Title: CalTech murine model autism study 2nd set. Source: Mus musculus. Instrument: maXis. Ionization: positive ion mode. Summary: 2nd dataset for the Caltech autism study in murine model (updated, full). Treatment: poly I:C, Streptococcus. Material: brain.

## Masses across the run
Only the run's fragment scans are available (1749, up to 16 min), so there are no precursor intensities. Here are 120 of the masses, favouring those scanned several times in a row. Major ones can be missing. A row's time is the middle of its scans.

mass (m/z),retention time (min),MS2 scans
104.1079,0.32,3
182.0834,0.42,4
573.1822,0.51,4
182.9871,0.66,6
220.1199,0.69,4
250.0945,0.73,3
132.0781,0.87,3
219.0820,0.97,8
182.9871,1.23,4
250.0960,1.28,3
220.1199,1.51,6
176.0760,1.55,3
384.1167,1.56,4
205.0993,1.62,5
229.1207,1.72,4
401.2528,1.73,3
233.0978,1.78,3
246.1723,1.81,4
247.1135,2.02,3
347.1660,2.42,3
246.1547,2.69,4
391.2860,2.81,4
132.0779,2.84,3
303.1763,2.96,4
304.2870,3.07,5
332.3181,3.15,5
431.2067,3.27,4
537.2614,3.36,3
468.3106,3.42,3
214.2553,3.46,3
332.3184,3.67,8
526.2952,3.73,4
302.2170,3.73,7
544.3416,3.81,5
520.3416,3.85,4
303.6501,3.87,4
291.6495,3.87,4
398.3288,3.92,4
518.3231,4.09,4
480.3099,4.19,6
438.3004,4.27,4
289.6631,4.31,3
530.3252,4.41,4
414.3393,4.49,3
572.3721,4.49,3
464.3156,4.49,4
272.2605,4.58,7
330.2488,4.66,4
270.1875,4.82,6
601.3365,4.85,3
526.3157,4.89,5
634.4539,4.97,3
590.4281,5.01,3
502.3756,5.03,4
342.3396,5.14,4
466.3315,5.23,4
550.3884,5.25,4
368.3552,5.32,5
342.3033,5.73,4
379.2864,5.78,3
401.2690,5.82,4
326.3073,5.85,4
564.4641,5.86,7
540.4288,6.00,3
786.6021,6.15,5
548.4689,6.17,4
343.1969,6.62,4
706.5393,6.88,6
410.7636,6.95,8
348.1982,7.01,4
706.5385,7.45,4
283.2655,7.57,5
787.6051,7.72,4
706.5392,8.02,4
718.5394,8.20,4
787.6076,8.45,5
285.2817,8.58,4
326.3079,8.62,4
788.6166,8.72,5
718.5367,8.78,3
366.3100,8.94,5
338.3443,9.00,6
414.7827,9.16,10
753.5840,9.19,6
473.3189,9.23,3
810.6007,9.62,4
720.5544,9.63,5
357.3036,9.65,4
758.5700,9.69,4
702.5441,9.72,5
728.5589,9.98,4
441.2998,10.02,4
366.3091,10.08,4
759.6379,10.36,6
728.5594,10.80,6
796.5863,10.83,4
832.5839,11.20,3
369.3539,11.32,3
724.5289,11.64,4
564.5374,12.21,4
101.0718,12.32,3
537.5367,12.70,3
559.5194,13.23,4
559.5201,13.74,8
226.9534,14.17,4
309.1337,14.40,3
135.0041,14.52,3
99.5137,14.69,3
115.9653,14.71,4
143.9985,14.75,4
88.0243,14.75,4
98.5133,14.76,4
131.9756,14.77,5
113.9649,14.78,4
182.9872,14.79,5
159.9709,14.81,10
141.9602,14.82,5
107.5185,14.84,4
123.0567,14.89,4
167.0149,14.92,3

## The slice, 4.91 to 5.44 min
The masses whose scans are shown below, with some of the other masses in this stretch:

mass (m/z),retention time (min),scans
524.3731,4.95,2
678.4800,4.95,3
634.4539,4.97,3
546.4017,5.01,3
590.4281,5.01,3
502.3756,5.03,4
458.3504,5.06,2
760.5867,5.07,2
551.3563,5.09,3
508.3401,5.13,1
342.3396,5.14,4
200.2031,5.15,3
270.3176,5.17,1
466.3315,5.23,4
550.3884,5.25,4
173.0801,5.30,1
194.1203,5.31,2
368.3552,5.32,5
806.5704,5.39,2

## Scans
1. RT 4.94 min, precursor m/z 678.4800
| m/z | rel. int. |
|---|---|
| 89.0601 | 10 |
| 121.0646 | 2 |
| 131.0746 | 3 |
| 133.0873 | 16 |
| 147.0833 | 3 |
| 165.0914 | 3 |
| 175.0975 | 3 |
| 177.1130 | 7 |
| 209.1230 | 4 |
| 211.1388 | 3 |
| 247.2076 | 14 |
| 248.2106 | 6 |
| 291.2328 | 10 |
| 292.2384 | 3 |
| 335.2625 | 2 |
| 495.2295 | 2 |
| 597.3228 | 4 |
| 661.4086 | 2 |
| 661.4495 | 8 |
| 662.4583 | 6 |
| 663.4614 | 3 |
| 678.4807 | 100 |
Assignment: Ion formula probably C35H68NO11+. Estimated probability 0.78.
Assigned peaks:
  678.4807 precursor
  335.2625 C21H35O3+
  291.2328 C19H31O2+
  247.2076 C17H27O+
  211.1388 C15H17N+•
  209.1230 C15H15N+•
  177.1130 C8H17O4+
  175.0975 C8H15O4+
  165.0914 C10H13O2+
  133.0873 C6H13O3+
  121.0646 C8H9O+
  89.0601 C4H9O2+

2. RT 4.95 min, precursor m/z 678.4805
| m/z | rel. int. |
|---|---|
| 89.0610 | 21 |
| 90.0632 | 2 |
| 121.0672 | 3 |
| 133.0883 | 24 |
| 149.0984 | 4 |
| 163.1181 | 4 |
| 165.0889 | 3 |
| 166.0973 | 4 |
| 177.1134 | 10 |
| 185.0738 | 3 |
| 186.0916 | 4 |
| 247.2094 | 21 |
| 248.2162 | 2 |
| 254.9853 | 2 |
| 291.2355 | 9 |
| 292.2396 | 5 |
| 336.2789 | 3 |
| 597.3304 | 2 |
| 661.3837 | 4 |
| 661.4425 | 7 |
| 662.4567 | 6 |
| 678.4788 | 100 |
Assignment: Ion formula probably C35H68NO11+. Estimated probability 0.74.
Assigned peaks:
  678.4788 precursor
  662.4567 C34H64NO11+ loss of CH4
  336.2789 C17H38NO5+
  291.2355 C19H31O2+
  247.2094 C17H27O+
  186.0916 C12H12NO+
  177.1134 C8H17O4+
  149.0984 C10H13O+
  133.0883 C6H13O3+
  89.0610 C4H9O2+

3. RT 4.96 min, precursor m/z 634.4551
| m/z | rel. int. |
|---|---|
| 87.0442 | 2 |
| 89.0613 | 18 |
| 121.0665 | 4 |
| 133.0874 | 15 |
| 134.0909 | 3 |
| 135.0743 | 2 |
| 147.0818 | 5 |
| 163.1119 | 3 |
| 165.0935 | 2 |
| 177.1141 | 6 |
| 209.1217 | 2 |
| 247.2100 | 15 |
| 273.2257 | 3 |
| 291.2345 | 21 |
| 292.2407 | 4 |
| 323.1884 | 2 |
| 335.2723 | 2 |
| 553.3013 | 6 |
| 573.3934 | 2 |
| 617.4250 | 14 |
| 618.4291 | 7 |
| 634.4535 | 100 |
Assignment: Ion formula C33H64NO10+; adduct and structure open. Estimated probability 1.00. Likely class: Phenol ethers.
Assigned peaks:
  634.4535 precursor
  573.3934 C30H55NO9+•
  323.1884 C18H27O5+
  291.2345 C19H31O2+
  273.2257 C19H29O+
  177.1141 C8H17O4+
  165.0935 C10H13O2+
  163.1119 C11H15O+
  147.0818 C10H11O+
  133.0874 C6H13O3+
  121.0665 C8H9O+
  89.0613 C4H9O2+
  87.0442 C4H7O2+

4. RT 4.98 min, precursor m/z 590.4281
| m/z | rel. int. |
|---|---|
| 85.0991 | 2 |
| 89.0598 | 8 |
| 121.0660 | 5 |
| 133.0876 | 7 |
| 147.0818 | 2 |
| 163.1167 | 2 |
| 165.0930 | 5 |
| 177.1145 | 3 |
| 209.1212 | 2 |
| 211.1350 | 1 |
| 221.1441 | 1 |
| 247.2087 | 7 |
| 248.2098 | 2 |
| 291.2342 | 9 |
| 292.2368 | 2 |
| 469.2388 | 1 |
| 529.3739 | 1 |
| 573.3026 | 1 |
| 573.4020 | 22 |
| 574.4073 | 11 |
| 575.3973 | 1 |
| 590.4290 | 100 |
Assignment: Ion C31H60NO9+, likely [M+NH4]+ of C31H56O9; structure open. Estimated probability 0.76.
Assigned peaks:
  590.4290 precursor
  573.4020 C31H57O9+ loss of NH3
  529.3739 C29H53O8+ loss of C2H7NO
  291.2342 C19H31O2+
  247.2087 C17H27O+
  211.1350 C12H19O3+
  209.1212 C15H15N+•
  165.0930 C10H13O2+
  147.0818 C10H11O+
  121.0660 C8H9O+
Chance of each structure for C31H56O9 [M+NH4]+:
  CCCCCCC(C)(C)c1ccc(OCCOCCOCCOCCOCCOCCOCCOCCO)cc1 0.19
  CCCCCCCCCc1ccc(OCCOCCOCCOCCOCCOCCOCCOCCO)cc1 0.18
  something else 0.63

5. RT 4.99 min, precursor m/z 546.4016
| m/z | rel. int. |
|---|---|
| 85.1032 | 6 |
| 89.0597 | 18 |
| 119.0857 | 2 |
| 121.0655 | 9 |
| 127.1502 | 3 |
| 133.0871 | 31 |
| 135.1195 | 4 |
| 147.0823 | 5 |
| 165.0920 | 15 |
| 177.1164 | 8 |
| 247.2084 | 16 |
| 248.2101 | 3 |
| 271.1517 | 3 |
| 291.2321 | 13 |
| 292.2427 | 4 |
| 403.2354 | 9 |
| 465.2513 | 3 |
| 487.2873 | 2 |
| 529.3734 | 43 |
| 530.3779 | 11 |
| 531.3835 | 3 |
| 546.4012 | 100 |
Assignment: Ion formula probably C29H56NO8+. Estimated probability 0.89.
Assigned peaks:
  546.4012 precursor
  403.2354 C20H35O8+ loss of C9H21N
  291.2321 C19H31O2+
  271.1517 C21H19+
  247.2084 C17H27O+
  177.1164 C11H15NO+•
  165.0920 C10H13O2+
  147.0823 C10H11O+
  127.1502 C9H19+
  121.0655 C8H9O+
  119.0857 C9H11+

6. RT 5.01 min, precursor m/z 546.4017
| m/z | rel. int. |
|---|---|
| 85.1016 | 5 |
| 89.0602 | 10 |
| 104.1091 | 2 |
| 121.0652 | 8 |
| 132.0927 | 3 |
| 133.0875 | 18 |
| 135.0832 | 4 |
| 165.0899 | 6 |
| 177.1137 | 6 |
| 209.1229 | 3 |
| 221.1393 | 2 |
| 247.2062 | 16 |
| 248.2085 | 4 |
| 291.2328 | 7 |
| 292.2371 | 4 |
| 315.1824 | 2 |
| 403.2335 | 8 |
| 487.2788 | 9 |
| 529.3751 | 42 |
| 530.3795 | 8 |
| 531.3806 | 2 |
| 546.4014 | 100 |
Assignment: Ion C29H56NO8+, likely [M+NH4]+ of C29H52O8; structure open. Estimated probability 0.98.
Assigned peaks:
  546.4014 precursor
  529.3751 C29H53O8+ loss of NH3
  403.2335 C20H35O8+ loss of C9H21N
  315.1824 C16H27O6+
  291.2328 C19H31O2+
  247.2062 C17H27O+
  121.0652 C8H9O+
  85.1016 C6H13+
Chance of each structure for C29H52O8 [M+NH4]+:
  CCCCCCCCCc1ccc(OCCOCCOCCOCCOCCOCCOCCO)cc1 0.45
  CCCCCCC(C)(C)c1ccc(OCCOCCOCCOCCOCCOCCOCCO)cc1 0.15
  CCCCCCCCCc1ccccc1OCCOCCOCCOCCOCCOCCOCCO 0.10
  CCC(C)CCC(CC)c1ccc(OCCOCCOCCOCCOCCOCCOCCO)cc1 0.04
  something else 0.26

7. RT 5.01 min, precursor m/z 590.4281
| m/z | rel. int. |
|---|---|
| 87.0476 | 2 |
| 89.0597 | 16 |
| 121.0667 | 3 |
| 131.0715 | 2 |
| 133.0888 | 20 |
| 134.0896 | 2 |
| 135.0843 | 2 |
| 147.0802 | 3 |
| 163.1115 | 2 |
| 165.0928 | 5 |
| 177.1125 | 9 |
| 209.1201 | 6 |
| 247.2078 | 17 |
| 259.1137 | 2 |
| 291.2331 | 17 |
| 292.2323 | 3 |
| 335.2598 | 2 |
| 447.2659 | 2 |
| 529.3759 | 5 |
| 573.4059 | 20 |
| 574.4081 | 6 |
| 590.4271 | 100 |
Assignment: Ion formula C31H60NO9+; adduct and structure open. Estimated probability 1.00. Likely class: Benzene and substituted derivatives.
Assigned peaks:
  590.4271 precursor
  573.4059 C31H57O9+ loss of NH3
  529.3759 C29H53O8+ loss of C2H7NO
  447.2659 C22H39O9+ loss of C9H21N
  291.2331 C19H31O2+
  259.1137 C19H15O+
  247.2078 C17H27O+
  209.1201 C12H17O3+
  165.0928 C10H13O2+
  131.0715 C6H11O3+
  121.0667 C8H9O+

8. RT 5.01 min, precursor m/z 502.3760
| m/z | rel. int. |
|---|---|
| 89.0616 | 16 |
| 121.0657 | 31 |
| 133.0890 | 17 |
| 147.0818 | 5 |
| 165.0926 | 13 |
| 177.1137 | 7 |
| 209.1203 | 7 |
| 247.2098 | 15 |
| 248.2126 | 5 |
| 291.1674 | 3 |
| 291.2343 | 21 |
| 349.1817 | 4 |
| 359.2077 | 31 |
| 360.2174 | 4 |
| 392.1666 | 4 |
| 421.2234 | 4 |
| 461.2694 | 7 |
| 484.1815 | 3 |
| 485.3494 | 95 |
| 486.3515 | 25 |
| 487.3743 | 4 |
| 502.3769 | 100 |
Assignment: Ion C27H52NO7+, likely [M+NH4]+ of C27H48O7; structure open. This scan alone may not settle the call. Estimated probability 0.84.
Assigned peaks:
  502.3769 precursor
  485.3494 C27H49O7+ loss of NH3
  359.2077 C18H31O7+ loss of C9H21N
  209.1203 C12H17O3+
  165.0926 C10H13O2+
  147.0818 C10H11O+
  121.0657 C8H9O+
Chance of each structure for C27H48O7 [M+NH4]+:
  CCCCCCC(C)(C)c1ccc(OCCOCCOCCOCCOCCOCCO)cc1 0.11
  CCCCCCCCCc1ccc(OCCOCCOCCOCCOCCOCCO)cc1 0.10
  something else 0.79

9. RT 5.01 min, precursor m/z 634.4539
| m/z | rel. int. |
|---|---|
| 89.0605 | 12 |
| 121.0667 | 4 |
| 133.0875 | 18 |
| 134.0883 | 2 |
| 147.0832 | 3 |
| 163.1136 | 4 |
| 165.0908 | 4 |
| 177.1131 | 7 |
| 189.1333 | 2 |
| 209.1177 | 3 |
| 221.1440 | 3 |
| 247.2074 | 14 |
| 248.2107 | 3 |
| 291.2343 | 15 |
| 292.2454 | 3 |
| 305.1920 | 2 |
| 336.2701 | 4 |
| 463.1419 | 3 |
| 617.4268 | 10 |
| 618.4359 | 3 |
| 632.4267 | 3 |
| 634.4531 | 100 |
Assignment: Ion formula C33H64NO10+; adduct and structure open. Estimated probability 1.00. Likely class: Phenol ethers.
Assigned peaks:
  634.4531 precursor
  617.4268 C33H61O10+ loss of NH3
  336.2701 C24H34N+
  305.1920 C22H25O+
  291.2343 C19H31O2+
  247.2074 C17H27O+
  221.1440 C13H19NO2+•
  209.1177 C12H17O3+
  177.1131 C8H17O4+
  163.1136 C11H15O+
  133.0875 C6H13O3+
  121.0667 C8H9O+
  89.0605 C4H9O2+

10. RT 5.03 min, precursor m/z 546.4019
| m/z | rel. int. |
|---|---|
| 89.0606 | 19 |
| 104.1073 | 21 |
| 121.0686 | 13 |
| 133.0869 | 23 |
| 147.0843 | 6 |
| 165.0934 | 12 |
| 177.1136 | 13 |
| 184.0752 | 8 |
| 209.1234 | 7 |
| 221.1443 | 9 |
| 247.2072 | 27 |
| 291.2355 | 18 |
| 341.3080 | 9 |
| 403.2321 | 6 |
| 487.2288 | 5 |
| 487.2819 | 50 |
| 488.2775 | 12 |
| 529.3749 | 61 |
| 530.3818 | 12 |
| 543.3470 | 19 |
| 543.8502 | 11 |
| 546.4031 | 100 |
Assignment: Ion formula C29H56NO8+; adduct and structure open. Estimated probability 0.98.
Assigned peaks:
  546.4031 precursor
  529.3749 C29H53O8+ loss of NH3
  341.3080 C21H41O3+
  291.2355 C19H31O2+
  247.2072 C17H27O+
  221.1443 C13H19NO2+•
  165.0934 C10H13O2+

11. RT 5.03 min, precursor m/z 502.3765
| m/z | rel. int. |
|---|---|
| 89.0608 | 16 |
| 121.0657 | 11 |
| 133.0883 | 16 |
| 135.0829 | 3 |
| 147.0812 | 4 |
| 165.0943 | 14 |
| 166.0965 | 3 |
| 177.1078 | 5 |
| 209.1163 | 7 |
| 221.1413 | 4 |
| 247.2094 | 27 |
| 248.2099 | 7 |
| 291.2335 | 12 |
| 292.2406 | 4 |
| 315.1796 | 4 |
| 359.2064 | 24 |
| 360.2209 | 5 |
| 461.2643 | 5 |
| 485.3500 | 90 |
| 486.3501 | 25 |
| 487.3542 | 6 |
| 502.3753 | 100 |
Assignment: Ion formula probably C27H52NO7+. Estimated probability 0.80.
Assigned peaks:
  502.3753 precursor
  486.3501 C26H48NO7+ loss of CH4
  485.3500 C27H49O7+ loss of NH3
  247.2094 C17H27O+
  147.0812 C10H11O+
  121.0657 C8H9O+

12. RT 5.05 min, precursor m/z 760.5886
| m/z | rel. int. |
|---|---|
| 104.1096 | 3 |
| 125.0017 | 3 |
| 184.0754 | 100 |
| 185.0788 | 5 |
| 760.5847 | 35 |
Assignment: [M+H]+ of PC 34:1, C42H82NO8P (rule-based lipid annotation).
Assigned peaks:
  760.5847 precursor
  184.0754 C5H15NO4P+

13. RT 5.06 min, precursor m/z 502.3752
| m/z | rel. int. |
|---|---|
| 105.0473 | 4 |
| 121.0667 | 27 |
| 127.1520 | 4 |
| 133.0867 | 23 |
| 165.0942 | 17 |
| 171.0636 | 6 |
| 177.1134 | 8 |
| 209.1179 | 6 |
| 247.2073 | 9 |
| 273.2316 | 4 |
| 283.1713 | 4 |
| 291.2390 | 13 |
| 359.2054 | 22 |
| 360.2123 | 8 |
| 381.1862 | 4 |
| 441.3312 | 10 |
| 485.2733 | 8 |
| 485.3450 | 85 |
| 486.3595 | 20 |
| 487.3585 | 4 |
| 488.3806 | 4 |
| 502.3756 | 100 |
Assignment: Ion formula probably C27H52NO7+. This scan alone may not settle the call.

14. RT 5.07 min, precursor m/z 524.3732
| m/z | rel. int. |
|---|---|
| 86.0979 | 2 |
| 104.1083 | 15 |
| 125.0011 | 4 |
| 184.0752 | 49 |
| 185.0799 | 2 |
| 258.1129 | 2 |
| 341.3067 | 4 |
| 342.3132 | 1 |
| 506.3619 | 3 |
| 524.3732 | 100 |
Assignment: Level 3: LPC 18:0 | C26H54NO7P | [M+H]+.
Assigned peaks:
  524.3732 precursor
  506.3619 C26H53NO6P+ loss of H2O
  341.3067 C21H41O3+ loss of C5H14NO4P
  184.0752 C5H15NO4P+
  125.0011 C2H6O4P+
  104.1083 C5H14NO+

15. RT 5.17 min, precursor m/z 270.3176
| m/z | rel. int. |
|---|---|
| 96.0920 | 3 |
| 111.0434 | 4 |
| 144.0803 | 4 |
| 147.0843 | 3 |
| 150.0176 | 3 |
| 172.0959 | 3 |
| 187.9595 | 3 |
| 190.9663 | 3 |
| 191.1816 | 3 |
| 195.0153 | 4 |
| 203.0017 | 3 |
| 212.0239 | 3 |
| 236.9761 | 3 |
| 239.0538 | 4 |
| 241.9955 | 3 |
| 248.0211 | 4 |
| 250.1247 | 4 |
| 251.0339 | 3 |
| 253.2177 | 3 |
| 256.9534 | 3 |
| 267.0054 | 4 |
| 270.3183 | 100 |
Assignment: Ion formula probably C18H40N+. This scan alone may not settle the call.

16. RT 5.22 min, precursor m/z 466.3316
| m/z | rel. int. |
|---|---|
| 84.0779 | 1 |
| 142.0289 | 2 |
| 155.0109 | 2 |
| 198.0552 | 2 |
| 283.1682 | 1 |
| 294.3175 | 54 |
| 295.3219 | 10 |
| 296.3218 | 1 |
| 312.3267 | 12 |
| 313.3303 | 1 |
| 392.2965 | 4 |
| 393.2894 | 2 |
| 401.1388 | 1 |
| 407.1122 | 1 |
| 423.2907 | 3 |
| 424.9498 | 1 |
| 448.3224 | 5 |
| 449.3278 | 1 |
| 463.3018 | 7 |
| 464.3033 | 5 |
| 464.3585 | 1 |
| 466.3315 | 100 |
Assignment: Ion C23H49NO6P+, likely [M+H]+ of C23H48NO6P; structure open. Estimated probability 0.94. Likely class: Glycerophospholipids.
Assigned peaks:
  466.3315 precursor
  448.3224 C23H47NO5P+ loss of H2O
  423.2907 C21H44O6P+ loss of C2H5N
  392.2965 C20H43NO4P+ loss of C3H6O2
  312.3267 C20H42NO+ loss of C3H7O5P
  294.3175 C20H40N+ loss of C3H9O6P
Chance of each structure for C23H48NO6P [M+H]+:
  CCCCCCCCC=CCCCCCCCCNCCOP(=O)(O)OCC(O)CO (in silico) 0.09
  something else 0.91

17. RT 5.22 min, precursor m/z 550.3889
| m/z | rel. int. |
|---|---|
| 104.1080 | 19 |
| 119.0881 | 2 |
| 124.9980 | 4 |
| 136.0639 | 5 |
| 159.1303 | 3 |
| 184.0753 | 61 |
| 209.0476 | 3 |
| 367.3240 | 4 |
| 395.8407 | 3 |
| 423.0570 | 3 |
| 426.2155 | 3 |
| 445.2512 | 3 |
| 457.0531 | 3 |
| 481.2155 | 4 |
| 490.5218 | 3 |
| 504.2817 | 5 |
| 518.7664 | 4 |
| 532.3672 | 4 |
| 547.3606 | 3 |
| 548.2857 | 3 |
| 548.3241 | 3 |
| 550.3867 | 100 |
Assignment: Fragments are those of a lysophosphatidylcholine. Mass fits LPC 20:1, C28H56NO7P, as [M+H]+.
Assigned peaks:
  550.3867 precursor
  367.3240 C23H43O3+ loss of C5H14NO4P
  184.0753 C5H15NO4P+
  104.1080 C5H14NO+

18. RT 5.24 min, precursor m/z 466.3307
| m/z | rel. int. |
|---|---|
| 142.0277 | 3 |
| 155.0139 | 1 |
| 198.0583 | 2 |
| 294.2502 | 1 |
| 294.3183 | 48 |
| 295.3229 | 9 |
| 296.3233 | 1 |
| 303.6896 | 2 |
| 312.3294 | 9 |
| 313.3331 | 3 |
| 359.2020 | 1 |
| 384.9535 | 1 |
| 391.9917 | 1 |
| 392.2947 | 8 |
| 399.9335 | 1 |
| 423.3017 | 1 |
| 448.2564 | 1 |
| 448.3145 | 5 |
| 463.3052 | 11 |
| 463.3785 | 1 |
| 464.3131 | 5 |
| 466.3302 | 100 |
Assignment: A weak lead: LPE O-18:1, C23H48NO6P, [M+H]+. This scan alone may not settle the call. Estimated probability 0.69.
Assigned peaks:
  466.3302 precursor
  392.2947 C20H43NO4P+ loss of C3H6O2
  312.3294 C20H42NO+ loss of C3H7O5P
  294.3183 C20H40N+ loss of C3H9O6P
  142.0277 C2H9NO4P+

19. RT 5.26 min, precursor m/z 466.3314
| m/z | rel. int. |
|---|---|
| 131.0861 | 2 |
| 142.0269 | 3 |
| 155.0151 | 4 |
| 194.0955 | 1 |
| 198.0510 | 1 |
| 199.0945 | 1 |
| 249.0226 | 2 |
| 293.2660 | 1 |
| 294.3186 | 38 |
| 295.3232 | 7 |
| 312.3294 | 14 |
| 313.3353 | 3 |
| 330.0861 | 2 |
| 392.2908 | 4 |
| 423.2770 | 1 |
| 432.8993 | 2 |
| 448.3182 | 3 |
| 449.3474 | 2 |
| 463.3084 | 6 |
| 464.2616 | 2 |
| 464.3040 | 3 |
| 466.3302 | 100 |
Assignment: Ion C23H49NO6P+, likely [M+H]+ of C23H48NO6P; structure open. Estimated probability 0.92. Likely class: Glycerophospholipids.
Assigned peaks:
  466.3302 precursor
  312.3294 C20H42NO+ loss of C3H7O5P
  294.3186 C20H40N+ loss of C3H9O6P
  142.0269 C2H9NO4P+
  131.0861 C10H11+
Chance of each structure for C23H48NO6P [M+H]+:
  CCCCCCCCC=CCCCCCCCCNCCOP(=O)(O)OCC(O)CO (in silico) 0.09
  something else 0.91

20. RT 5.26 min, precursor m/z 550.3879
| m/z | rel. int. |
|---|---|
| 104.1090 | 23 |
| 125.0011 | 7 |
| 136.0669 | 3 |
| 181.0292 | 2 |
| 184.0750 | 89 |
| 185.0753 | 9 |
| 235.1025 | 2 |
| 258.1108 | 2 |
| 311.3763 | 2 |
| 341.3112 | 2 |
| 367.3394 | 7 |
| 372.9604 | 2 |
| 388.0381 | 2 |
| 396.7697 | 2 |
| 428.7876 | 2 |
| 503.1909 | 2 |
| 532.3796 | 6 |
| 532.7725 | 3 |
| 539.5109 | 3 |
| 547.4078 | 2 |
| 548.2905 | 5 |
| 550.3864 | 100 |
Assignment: Lipid: LPC 20:1 (C28H56NO7P, [M+H]+).
Assigned peaks:
  550.3864 precursor
  532.3796 C28H55NO6P+ loss of H2O
  367.3394 C27H43+
  184.0750 C5H15NO4P+
  125.0011 C2H6O4P+
  104.1090 C5H14NO+

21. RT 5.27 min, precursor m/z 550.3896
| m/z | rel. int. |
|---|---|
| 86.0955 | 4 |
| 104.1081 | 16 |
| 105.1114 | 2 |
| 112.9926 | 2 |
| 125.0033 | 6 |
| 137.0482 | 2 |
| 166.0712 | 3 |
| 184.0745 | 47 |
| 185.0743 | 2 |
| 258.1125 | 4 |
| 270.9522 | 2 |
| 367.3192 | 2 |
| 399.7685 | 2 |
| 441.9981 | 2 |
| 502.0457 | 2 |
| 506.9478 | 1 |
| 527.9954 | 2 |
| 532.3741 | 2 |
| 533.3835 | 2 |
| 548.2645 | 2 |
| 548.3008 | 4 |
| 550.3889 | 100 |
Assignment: Level 3: LPC 20:1 | C28H56NO7P | [M+H]+.
Assigned peaks:
  550.3889 precursor
  258.1125 C8H21NO6P+
  184.0745 C5H15NO4P+
  104.1081 C5H14NO+

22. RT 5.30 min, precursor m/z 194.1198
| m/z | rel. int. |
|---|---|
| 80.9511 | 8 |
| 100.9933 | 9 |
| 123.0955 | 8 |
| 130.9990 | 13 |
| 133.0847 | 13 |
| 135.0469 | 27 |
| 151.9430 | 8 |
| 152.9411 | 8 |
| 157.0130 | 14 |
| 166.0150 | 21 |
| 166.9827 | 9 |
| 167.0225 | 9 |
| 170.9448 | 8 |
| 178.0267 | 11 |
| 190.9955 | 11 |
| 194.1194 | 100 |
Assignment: Ion formula probably C11H16NO2+. This scan alone may not settle the call.

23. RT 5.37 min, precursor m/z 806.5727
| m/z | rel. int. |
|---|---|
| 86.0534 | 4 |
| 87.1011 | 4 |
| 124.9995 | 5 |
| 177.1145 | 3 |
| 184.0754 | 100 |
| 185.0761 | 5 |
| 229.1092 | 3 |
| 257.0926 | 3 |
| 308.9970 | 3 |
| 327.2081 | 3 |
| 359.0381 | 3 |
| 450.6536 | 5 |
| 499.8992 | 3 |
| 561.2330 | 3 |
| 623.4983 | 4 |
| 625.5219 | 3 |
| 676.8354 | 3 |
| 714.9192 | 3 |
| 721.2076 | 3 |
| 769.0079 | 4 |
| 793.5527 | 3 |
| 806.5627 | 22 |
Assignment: [M+H]+ of PC 38:6, C46H80NO8P (rule-based lipid annotation).
Assigned peaks:
  184.0754 C5H15NO4P+

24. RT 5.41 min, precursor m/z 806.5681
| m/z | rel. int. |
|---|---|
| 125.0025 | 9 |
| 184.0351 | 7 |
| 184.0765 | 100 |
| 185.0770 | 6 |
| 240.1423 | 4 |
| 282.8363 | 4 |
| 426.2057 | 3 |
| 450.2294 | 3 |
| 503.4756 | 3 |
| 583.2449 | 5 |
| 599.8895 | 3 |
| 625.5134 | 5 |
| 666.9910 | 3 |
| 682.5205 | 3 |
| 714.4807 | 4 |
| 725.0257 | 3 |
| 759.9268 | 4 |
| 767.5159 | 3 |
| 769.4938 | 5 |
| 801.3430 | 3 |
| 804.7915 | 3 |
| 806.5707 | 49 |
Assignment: Likely the lipid PC 38:6 (C46H80NO8P, [M+H]+). Estimated probability 0.74.
Assigned peaks:
  806.5707 precursor
  184.0765 C12H10NO+

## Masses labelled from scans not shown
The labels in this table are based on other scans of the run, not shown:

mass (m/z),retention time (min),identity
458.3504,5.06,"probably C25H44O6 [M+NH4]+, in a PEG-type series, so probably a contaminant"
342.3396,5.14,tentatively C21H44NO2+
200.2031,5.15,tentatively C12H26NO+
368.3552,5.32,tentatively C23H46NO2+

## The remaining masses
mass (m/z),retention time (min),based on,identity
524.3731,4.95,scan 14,"LPC 18:0, C26H54NO7P [M+H]+"
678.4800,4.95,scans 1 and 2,"tentatively C35H68NO11+, in a PEG-type series, so probably a contaminant"
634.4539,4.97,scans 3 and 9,"C33H64NO10+, in a PEG-type series, so probably a contaminant"
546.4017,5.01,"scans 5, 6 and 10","probably C29H52O8 [M+NH4]+, in a PEG-type series, so probably a contaminant"
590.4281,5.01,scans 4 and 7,"probably C31H56O9 [M+NH4]+, in a PEG-type series, so probably a contaminant"
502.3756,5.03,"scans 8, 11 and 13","probably C27H48O7 [M+NH4]+, in a PEG-type series, so probably a contaminant"
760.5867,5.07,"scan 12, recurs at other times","PC 34:1, C42H82NO8P [M+H]+ (perhaps background, or a peak's tail)"
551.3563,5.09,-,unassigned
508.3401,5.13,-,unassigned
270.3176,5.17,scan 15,tentatively C18H40N+
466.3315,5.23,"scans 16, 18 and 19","tentatively LPE O-18:1, C23H48NO6P [M+H]+"
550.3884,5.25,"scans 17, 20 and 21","LPC 20:1, C28H56NO7P [M+H]+"
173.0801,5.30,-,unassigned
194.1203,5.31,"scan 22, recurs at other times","tentatively C11H16NO2+ (perhaps background, or a peak's tail)"
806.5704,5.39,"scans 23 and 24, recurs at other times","PC 38:6, C46H80NO8P [M+H]+ (perhaps background, or a peak's tail)"